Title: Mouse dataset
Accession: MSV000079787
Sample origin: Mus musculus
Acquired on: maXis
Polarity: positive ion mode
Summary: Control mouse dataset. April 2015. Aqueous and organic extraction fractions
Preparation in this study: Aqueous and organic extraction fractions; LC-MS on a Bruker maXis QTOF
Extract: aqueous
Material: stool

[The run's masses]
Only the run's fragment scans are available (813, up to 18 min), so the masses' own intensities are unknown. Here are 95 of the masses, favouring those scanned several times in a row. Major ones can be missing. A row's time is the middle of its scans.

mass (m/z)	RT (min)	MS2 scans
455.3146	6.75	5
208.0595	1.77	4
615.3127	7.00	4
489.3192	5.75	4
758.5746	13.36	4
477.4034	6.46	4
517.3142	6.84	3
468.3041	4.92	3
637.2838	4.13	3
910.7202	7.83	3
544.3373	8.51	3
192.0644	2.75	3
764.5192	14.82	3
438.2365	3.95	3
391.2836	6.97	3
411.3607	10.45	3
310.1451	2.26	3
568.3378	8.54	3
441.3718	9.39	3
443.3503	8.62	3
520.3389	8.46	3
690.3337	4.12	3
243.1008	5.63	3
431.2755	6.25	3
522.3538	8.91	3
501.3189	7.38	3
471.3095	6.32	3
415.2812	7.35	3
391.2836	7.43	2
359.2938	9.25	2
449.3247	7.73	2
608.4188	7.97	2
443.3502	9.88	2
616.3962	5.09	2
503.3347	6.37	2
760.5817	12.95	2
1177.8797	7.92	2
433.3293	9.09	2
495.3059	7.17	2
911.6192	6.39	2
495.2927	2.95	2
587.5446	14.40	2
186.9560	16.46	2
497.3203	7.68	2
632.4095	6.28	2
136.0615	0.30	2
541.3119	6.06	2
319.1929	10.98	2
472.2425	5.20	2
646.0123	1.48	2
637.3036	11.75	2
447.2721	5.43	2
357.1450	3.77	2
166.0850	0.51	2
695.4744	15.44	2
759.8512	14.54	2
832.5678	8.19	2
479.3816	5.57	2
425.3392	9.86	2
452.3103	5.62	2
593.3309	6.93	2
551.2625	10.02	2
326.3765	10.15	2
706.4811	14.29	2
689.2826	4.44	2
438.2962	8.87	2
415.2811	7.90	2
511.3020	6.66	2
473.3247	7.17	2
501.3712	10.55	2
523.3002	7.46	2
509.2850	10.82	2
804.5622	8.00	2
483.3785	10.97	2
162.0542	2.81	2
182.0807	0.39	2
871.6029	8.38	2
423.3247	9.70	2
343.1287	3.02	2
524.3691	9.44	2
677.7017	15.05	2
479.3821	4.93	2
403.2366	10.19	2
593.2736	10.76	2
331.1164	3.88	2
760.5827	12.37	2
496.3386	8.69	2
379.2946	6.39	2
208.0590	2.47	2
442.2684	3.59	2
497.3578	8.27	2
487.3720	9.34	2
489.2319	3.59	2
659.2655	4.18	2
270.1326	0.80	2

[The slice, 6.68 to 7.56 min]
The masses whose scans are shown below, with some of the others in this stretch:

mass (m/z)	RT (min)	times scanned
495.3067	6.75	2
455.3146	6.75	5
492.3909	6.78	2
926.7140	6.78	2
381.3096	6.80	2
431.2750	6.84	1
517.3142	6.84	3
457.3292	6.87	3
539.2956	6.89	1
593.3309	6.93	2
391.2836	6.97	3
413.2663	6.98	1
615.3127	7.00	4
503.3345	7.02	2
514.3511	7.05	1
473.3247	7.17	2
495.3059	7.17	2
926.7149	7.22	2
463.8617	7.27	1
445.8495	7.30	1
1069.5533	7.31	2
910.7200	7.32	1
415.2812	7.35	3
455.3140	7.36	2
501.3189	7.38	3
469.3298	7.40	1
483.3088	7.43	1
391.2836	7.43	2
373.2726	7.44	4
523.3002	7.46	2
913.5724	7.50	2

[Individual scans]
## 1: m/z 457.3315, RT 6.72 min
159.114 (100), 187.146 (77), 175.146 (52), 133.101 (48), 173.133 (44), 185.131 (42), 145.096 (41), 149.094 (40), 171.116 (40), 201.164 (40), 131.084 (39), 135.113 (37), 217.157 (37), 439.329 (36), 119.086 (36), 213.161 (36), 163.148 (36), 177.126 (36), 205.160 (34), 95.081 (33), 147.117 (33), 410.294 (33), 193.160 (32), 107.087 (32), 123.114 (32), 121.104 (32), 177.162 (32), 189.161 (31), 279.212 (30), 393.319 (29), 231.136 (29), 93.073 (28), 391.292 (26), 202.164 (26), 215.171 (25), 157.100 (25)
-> Best ion formula, uncertain: C29H45O4+. Much of the strong signal is not assigned to this ion.

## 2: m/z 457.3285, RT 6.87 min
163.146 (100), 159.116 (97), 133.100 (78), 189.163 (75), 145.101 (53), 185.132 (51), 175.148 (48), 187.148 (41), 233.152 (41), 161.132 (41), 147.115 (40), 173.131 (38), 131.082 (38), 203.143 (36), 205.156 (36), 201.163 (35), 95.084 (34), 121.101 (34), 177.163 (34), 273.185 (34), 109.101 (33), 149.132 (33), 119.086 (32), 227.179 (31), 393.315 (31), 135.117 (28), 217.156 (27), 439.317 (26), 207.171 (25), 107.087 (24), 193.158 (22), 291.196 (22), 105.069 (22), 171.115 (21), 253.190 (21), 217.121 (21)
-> Ion formula C29H45O4+; adduct and structure open. (p = 1.00).
Assigned peaks:
- 439.317: C29H43O3+ (loss of H2O)
- 393.315: C28H41O+ (loss of CH2O2 + H2O)
- 273.185: C18H25O2+ (loss of C11H20O2)
- 233.152: C15H21O2+
- 227.179: C17H23+
- 217.121: C14H17O2+
- 203.143: C14H19O+
- 201.163: C15H21+
- 193.158: C13H21O+
- 189.163: C14H21+
- 187.148: C14H19+
- 185.132: C14H17+
- 177.163: C13H21+
- 175.148: C13H19+
- 173.131: C13H17+
- 163.146: C12H19+
- 161.132: C12H17+
- 159.116: C12H15+
- 149.132: C11H17+
- 145.101: C11H13+
- 135.117: C10H15+
- 133.100: C10H13+
- 121.101: C9H13+
- 109.101: C8H13+
- 105.069: C8H9+
- 95.084: C7H11+

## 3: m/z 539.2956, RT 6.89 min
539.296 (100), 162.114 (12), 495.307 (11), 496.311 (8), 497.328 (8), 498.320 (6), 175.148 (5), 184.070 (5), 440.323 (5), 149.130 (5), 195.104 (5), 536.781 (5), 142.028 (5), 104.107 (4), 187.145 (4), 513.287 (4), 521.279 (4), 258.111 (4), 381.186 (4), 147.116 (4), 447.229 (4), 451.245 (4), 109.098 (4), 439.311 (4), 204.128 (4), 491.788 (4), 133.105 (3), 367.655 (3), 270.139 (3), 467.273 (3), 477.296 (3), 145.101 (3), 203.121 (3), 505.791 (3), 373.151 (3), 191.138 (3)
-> Mass differences fit CO2 to 495.307. By mass alone: 147.116 C11H15+, 145.101 C11H13+, 104.107 C5H14NO+. No formula scored well. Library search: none.

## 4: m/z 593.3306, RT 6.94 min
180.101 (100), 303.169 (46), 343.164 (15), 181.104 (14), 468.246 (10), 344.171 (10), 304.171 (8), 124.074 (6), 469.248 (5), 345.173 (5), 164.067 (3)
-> Tentatively Urobilinogen, CCC1=C(C)C(Cc2[nH]c(Cc3[nH]c(CC4NC(=O)C(C)=C4CC)c(C)c3CCC(=O)O)c(CCC(=O)O)c2C)NC1=O (C33H44N4O6, [M+H]+). (p = 0.65).
Possible structures for C33H44N4O6 [M+H]+ (probability):
- Urobilinogen, CCC1=C(C)C(Cc2[nH]c(Cc3[nH]c(CC4NC(=O)C(C)=C4CC)c(C)c3CCC(=O)O)c(CCC(=O)O)c2C)NC1=O (65%)
- CCC1=C(C)C(Cc2[nH]c(Cc3[nH]c(CC4NC(=O)C(CC)=C4C)c(C)c3CCC(=O)O)c(CCC(=O)O)c2C)NC1=O (6%)
- not listed (29%)
Assigned peaks:
- 469.248: C30H33N2O3+
- 468.246: C26H34N3O5+ (loss of C7H11NO)
- 343.164: C19H23N2O4+
- 303.169: C17H23N2O3+
- 180.101: C10H14NO2+

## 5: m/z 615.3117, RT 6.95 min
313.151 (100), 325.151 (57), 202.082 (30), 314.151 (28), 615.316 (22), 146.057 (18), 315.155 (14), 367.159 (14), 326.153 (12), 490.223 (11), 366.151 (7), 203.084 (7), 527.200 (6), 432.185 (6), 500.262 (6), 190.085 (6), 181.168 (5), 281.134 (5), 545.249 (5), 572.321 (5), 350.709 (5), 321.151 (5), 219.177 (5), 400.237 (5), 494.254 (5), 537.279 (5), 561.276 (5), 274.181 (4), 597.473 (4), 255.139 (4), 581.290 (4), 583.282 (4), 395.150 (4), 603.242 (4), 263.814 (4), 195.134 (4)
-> Comes out with scan 4, and the two masses fit one molecule, C33H44N4O6, as [M+H]+ there and [M+Na]+ here. That would make the ion C33H44N4NaO6+.
Possible structures for C33H44N4O6 [M+Na]+ (probability):
- Urobilinogen, CCC1=C(C)C(Cc2[nH]c(Cc3[nH]c(CC4NC(=O)C(C)=C4CC)c(C)c3CCC(=O)O)c(CCC(=O)O)c2C)NC1=O (46%)
- not listed (54%)
Assigned peaks:
- 615.316: C33H44N4NaO6+ (precursor)
- 537.279: C31H38N4NaO3+ (loss of C2H6O3)
- 432.185: C23H27N3NaO4+ (loss of C10H17NO2)
- 400.237: C26H30N3O+
- 321.151: C13H22N4NaO4+
- 281.134: C13H22NaO5+
- 195.134: C10H20NaO2+
- 190.085: C11H12NO2+
- 181.168: C9H22N2Na+
- 146.057: C7H9NNaO+

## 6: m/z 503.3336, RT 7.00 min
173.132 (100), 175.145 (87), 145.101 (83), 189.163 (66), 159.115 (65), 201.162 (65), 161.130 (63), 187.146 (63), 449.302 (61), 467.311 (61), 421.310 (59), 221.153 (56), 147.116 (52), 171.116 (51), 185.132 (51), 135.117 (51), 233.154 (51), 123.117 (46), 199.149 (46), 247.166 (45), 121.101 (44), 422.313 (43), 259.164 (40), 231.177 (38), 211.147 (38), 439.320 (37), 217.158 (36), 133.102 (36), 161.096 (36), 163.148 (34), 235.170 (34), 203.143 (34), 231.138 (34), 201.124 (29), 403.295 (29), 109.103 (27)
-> Ion formula C30H47O6+; adduct and structure open. (p = 0.93).
Assigned peaks:
- 467.311: C30H43O4+ (loss of 2 H2O)
- 449.302: C30H41O3+ (loss of 3 H2O)
- 439.320: C29H43O3+ (loss of CH2O2 + H2O)
- 421.310: C29H41O2+
- 231.138: C15H19O2+
- 221.153: C14H21O2+
- 217.158: C15H21O+
- 211.147: C16H19+
- 203.143: C14H19O+
- 189.163: C14H21+
- 185.132: C14H17+
- 173.132: C13H17+
- 171.116: C13H15+
- 163.148: C12H19+
- 161.096: C11H13O+
- 159.115: C12H15+
- 147.116: C11H15+
- 145.101: C11H13+
- 135.117: C10H15+
- 123.117: C9H15+
- 121.101: C9H13+

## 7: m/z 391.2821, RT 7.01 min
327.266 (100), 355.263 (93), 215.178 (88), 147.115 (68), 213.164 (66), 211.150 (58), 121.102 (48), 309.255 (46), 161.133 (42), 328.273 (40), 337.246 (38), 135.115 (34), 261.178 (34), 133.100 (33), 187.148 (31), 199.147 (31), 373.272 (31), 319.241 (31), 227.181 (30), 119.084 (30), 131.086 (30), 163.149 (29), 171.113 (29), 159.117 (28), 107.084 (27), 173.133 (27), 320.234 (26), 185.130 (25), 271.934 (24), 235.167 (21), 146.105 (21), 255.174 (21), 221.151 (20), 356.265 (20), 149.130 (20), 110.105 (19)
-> Ion formula C24H39O4+; adduct and structure open. A better scan would help confirm this.

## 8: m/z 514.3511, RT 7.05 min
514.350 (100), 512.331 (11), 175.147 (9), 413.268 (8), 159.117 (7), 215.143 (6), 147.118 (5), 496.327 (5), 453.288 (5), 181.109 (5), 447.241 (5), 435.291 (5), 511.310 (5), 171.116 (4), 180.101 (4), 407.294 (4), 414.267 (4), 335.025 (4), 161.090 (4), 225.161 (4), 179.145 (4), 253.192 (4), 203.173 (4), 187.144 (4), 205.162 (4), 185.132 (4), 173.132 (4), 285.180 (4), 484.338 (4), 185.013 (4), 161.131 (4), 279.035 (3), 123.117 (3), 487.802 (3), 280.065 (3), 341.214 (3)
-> Best ion formula, uncertain: C31H48NO5+.

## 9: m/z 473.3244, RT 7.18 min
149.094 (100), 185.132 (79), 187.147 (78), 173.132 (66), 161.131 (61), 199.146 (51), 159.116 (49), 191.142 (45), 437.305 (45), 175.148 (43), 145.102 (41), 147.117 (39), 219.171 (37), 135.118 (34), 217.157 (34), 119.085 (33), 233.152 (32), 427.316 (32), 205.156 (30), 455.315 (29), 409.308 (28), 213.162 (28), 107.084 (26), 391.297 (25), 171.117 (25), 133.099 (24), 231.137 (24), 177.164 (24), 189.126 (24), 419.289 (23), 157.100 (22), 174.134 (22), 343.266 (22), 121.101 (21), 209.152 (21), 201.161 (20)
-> Ion C29H45O5+, likely [M+H]+ of C29H44O5; structure open. (p = 0.90).
Assigned peaks:
- 455.315: C29H43O4+ (loss of H2O)
- 437.305: C29H41O3+ (loss of 2 H2O)
- 409.308: C28H41O2+ (loss of CH2O2 + H2O)
- 391.297: C28H39O+
- 233.152: C15H21O2+
- 231.137: C15H19O2+
- 217.157: C15H21O+
- 213.162: C16H21+
- 209.152: C13H21O2+
- 199.146: C15H19+
- 191.142: C13H19O+
- 189.126: C13H17O+
- 187.147: C14H19+
- 185.132: C14H17+
- 175.148: C13H19+
- 173.132: C13H17+
- 171.117: C13H15+
- 159.116: C12H15+
- 157.100: C12H13+
- 147.117: C11H15+
- 121.101: C9H13+
- 119.085: C9H11+

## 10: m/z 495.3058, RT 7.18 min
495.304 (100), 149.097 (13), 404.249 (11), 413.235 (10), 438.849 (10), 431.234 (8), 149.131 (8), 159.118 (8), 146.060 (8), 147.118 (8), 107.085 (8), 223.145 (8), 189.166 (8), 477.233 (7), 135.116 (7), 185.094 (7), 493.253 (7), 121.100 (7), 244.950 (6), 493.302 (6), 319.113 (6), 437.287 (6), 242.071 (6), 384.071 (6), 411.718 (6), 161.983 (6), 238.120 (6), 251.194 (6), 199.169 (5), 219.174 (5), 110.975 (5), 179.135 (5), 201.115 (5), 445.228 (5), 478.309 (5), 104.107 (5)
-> Appears at about the same time as scan 9, and the two masses fit one molecule, C29H44O5, as [M+H]+ there and [M+Na]+ here. So this ion is probably C29H44NaO5+.

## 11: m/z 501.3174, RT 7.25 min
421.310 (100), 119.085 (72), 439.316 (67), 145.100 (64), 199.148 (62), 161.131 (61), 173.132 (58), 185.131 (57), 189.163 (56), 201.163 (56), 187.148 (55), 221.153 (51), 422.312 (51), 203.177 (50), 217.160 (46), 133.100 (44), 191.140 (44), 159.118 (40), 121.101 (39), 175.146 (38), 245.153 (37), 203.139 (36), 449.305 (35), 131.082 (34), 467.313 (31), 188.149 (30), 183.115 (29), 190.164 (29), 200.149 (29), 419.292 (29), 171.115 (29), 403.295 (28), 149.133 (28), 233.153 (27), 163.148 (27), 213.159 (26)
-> Best ion formula, uncertain: C30H45O6+. A better scan would help confirm this. (p = 0.86).
Assigned peaks:
- 421.310: C29H41O2+ (loss of CH4O4)
- 419.292: C29H39O2+
- 245.153: C16H21O2+
- 233.153: C15H21O2+
- 221.153: C14H21O2+
- 201.163: C15H21+
- 199.148: C15H19+
- 189.163: C14H21+
- 187.148: C14H19+
- 185.131: C14H17+
- 173.132: C13H17+
- 163.148: C12H19+
- 161.131: C12H17+
- 145.100: C11H13+
- 133.100: C10H13+
- 121.101: C9H13+
- 119.085: C9H11+

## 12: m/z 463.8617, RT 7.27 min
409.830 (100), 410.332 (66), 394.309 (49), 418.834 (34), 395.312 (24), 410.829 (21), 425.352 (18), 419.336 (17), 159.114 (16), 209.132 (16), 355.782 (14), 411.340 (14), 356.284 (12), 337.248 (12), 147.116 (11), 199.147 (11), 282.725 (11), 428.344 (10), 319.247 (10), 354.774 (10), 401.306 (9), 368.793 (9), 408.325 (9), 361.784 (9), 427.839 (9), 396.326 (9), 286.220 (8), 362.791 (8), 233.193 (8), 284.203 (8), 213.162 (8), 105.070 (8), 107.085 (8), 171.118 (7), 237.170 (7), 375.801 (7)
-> Mass differences fit 3 H2O to 409.830. By mass alone: 147.116 C11H15+, 107.085 C8H11+, 105.070 C8H9+. No formula scored well. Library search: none.

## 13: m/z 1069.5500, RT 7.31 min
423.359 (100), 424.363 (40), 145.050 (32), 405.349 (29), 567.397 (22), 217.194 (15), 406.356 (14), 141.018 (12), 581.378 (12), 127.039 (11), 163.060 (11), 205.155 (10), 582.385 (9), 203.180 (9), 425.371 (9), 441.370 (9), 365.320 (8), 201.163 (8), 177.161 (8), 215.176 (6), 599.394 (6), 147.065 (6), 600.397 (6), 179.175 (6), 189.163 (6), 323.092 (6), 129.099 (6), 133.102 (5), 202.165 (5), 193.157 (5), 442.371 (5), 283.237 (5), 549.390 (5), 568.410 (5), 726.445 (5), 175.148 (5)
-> Tentatively Soyasaponin bg, CC1=C(O)C(=O)CC(OC2CC(C)(C)CC3C4=CCC5C6(C)CCC(OC7OC(C(=O)O)C(O)C(O)C7OC7OC(CO)C(O)C(O)C7OC7OC(C)C(O)C(O)C7O)C(C)(CO)C6CCC5(C)C4(C)CCC23C)O1 or a related isomer (C54H84O21, [M+H]+). (p = 0.70).
Assigned peaks:
- 599.394: C36H55O7+
- 441.370: C30H49O2+
- 423.359: C30H47O+
- 406.356: C30H46+•
- 405.349: C30H45+
- 365.320: C27H41+
- 217.194: C16H25+
- 203.180: C15H23+
- 201.163: C15H21+
- 193.157: C13H21O+
- 189.163: C14H21+
- 175.148: C13H19+
- 163.060: C6H11O5+
- 147.065: C6H11O4+
- 145.050: C6H9O4+
- 141.018: C6H5O4+
- 127.039: C6H7O3+

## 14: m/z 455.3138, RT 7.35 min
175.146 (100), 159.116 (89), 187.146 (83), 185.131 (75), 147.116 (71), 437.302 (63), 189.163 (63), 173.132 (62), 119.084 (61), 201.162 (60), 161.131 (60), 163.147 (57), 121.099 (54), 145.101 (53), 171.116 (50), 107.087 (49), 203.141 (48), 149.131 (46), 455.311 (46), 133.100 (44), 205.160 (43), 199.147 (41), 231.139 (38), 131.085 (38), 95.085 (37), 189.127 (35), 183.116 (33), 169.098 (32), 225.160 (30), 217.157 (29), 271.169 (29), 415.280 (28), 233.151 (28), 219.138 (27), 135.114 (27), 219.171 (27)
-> Ion formula C29H43O4+; adduct and structure open. (p = 0.99).
Assigned peaks:
- 455.311: C29H43O4+ (precursor)
- 437.302: C29H41O3+ (loss of H2O)
- 415.280: C26H39O4+ (loss of C3H4)
- 271.169: C18H23O2+ (loss of C11H20O2)
- 219.138: C14H19O2+
- 217.157: C15H21O+
- 203.141: C14H19O+
- 201.162: C15H21+
- 199.147: C15H19+
- 189.163: C14H21+
- 189.127: C13H17O+
- 187.146: C14H19+
- 185.131: C14H17+
- 183.116: C14H15+
- 175.146: C13H19+
- 173.132: C13H17+
- 171.116: C13H15+
- 163.147: C12H19+
- 161.131: C12H17+
- 159.116: C12H15+
- 149.131: C11H17+
- 147.116: C11H15+
- 145.101: C11H13+
- 133.100: C10H13+
- 131.085: C10H11+
- 95.085: C7H11+

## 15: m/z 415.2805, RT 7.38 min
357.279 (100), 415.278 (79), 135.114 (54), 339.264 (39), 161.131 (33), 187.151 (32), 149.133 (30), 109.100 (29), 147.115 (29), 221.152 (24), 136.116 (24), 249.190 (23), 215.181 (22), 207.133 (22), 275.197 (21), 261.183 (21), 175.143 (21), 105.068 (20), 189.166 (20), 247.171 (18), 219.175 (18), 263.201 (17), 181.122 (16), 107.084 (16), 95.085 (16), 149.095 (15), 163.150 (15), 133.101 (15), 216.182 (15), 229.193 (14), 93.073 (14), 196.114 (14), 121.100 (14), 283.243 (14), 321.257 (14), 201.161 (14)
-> Ion C24H40NaO4+, likely [M+Na]+ of C24H40O4; structure open. (p = 0.76). Likely class: Steroids and steroid derivatives.
Possible structures for C24H40O4 [M+Na]+ (probability):
- Deoxycholic acid, CC(CCC(=O)O)C1CCC2C3CCC4CC(O)CCC4(C)C3CC(O)C12C (10%)
- Hyodeoxycholic acid, CC(CCC(=O)O)C1CCC2C3CC(O)C4CC(O)CCC4(C)C3CCC12C (7%)
- ChenoDeoxyCholic acid, CC(CCC(=O)O)C1CCC2C3C(O)CC4CC(O)CCC4(C)C3CCC12C (5%)
- 1beta,3alpha-Dihydroxy-5beta-cholan-24-oic Acid, CC(CCC(=O)O)C1CCC2C3CCC4CC(O)CC(O)C4(C)C3CCC12C (3%)
- not listed (75%)
Assigned peaks:
- 415.278: C24H40NaO4+ (precursor)
- 357.279: C24H37O2+
- 339.264: C22H36NaO+ (loss of C2H4O3)
- 321.257: C24H33+
- 275.197: C16H28NaO2+ (loss of C8H12O2)
- 261.183: C17H25O2+ (loss of C7H15NaO2)
- 229.193: C17H25+ (loss of C7H15NaO4)
- 221.152: C14H21O2+ (loss of C10H19NaO2)
- 181.122: C11H17O2+
- 161.131: C12H17+
- 149.095: C10H13O+
- 147.115: C11H15+
- 133.101: C10H13+
- 121.100: C9H13+
- 109.100: C8H13+
- 95.085: C7H11+

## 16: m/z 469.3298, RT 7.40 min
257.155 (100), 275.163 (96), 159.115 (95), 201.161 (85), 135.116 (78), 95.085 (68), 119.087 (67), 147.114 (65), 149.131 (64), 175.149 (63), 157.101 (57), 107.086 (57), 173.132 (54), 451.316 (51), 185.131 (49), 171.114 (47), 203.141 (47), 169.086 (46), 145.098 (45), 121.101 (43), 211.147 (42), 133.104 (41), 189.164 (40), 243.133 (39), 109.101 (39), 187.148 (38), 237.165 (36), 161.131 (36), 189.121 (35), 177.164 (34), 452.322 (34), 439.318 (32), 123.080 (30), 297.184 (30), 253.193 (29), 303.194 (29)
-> Ion formula C30H45O4+; adduct and structure open. A better scan would help confirm this.

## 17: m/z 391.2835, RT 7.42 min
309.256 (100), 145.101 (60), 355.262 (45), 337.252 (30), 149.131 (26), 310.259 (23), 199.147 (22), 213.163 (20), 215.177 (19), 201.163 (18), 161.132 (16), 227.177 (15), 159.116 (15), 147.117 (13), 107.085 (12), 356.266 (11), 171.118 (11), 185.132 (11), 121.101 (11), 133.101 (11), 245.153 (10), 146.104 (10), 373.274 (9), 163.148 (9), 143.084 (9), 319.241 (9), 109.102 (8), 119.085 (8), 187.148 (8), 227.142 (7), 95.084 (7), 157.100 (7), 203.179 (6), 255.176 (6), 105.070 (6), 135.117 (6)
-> Putatively 12-Ketolithocholic acid (C24H38O4, [M+H]+): CC(CCC(=O)O)C1CCC2C3CCC4CC(O)CCC4(C)C3CC(=O)C12C.
Assigned peaks:
- 373.274: C24H37O3+ (loss of H2O)
- 355.262: C24H35O2+ (loss of 2 H2O)
- 337.252: C24H33O+ (loss of 3 H2O)
- 319.241: C24H31+
- 309.256: C23H33+
- 245.153: C16H21O2+ (loss of C8H18O2)
- 227.177: C17H23+ (loss of C7H16O4)
- 215.177: C16H23+ (loss of C8H16O4)
- 213.163: C16H21+ (loss of C8H18O4)
- 201.163: C15H21+ (loss of C9H18O4)
- 199.147: C15H19+ (loss of C9H20O4)
- 187.148: C14H19+
- 185.132: C14H17+
- 163.148: C12H19+
- 161.132: C12H17+
- 159.116: C12H15+
- 157.100: C12H13+
- 149.131: C11H17+
- 147.117: C11H15+
- 145.101: C11H13+
- 135.117: C10H15+
- 133.101: C10H13+
- 121.101: C9H13+
- 119.085: C9H11+
- 109.102: C8H13+
- 107.085: C8H11+
- 105.070: C8H9+

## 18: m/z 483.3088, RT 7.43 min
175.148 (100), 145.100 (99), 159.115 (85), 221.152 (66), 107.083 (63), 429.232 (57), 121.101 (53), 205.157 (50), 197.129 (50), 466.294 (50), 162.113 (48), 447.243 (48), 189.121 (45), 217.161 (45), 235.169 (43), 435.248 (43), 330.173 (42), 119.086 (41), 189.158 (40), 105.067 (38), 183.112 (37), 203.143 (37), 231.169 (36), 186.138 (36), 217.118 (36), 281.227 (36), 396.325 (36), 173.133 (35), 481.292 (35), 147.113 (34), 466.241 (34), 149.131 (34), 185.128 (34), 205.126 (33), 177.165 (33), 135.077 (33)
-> Best ion formula, uncertain: C30H43O5+. This ion alone may not settle the call. Much of the strong signal is not assigned to this ion.

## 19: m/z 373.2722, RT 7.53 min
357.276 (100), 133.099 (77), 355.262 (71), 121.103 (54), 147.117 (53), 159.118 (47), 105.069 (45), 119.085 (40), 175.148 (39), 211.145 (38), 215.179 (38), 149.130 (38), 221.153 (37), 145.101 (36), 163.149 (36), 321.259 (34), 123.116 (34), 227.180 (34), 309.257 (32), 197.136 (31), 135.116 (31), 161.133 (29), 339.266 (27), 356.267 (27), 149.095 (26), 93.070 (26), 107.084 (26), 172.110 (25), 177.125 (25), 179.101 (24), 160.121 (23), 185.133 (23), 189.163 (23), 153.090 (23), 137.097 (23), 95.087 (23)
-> Appears at about the same time as scan 17, and the two masses fit one molecule, C24H38O4, as [M+H]+ there and [M+H-H2O]+ here. The ion is then C24H37O3+.

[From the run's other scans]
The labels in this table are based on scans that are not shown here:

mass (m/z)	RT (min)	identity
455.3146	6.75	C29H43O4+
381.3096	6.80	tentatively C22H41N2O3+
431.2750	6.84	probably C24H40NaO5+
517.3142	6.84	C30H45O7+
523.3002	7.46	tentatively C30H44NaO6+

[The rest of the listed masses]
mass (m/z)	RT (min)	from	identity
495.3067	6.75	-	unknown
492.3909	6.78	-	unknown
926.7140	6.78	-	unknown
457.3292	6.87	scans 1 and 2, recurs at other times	tentatively C29H45O4+ (the spectrum may be mixed) (perhaps background, or a peak's tail)
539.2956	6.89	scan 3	unknown
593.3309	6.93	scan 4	tentatively Urobilinogen, C33H44N4O6 [M+H]+
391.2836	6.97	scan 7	probably C24H39O4+
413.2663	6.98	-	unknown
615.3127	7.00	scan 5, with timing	probably [M+Na]+ of the molecule that gives 593.3309 (tentatively Urobilinogen)
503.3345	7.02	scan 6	C30H47O6+
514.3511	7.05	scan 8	tentatively C31H48NO5+
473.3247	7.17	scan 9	probably C29H44O5 [M+H]+
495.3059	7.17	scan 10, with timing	probably [M+Na]+ of the molecule that gives 473.3247 (C29H44O5)
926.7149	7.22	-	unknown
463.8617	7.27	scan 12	unknown
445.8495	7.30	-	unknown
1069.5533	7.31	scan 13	tentatively Soyasaponin bg or an isomer, C54H84O21 [M+H]+
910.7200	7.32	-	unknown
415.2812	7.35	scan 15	probably C24H40O4 [M+Na]+
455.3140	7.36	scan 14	C29H43O4+
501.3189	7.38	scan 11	tentatively C30H45O6+
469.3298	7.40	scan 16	probably C30H45O4+
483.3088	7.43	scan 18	tentatively C30H43O5+ (the spectrum may be mixed)
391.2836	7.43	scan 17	putatively 12-Ketolithocholic acid, C24H38O4 [M+H]+
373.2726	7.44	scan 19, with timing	probably [M+H-H2O]+ of the molecule that gives 391.2836 (putatively 12-Ketolithocholic acid)
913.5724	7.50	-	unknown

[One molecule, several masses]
- At 6.93 min, 2 masses probably come from one molecule, tentatively Urobilinogen (C33H44N4O6): 593.3309 [M+H]+ and 615.3127 [M+Na]+.
- At 7.17 min, 2 masses probably come from one molecule, C29H44O5: 473.3247 [M+H]+ and 495.3059 [M+Na]+.
- At 7.43 min, 2 masses probably come from one molecule, putatively 12-Ketolithocholic acid (C24H38O4): 391.2836 [M+H]+ and 373.2726 [M+H-H2O]+.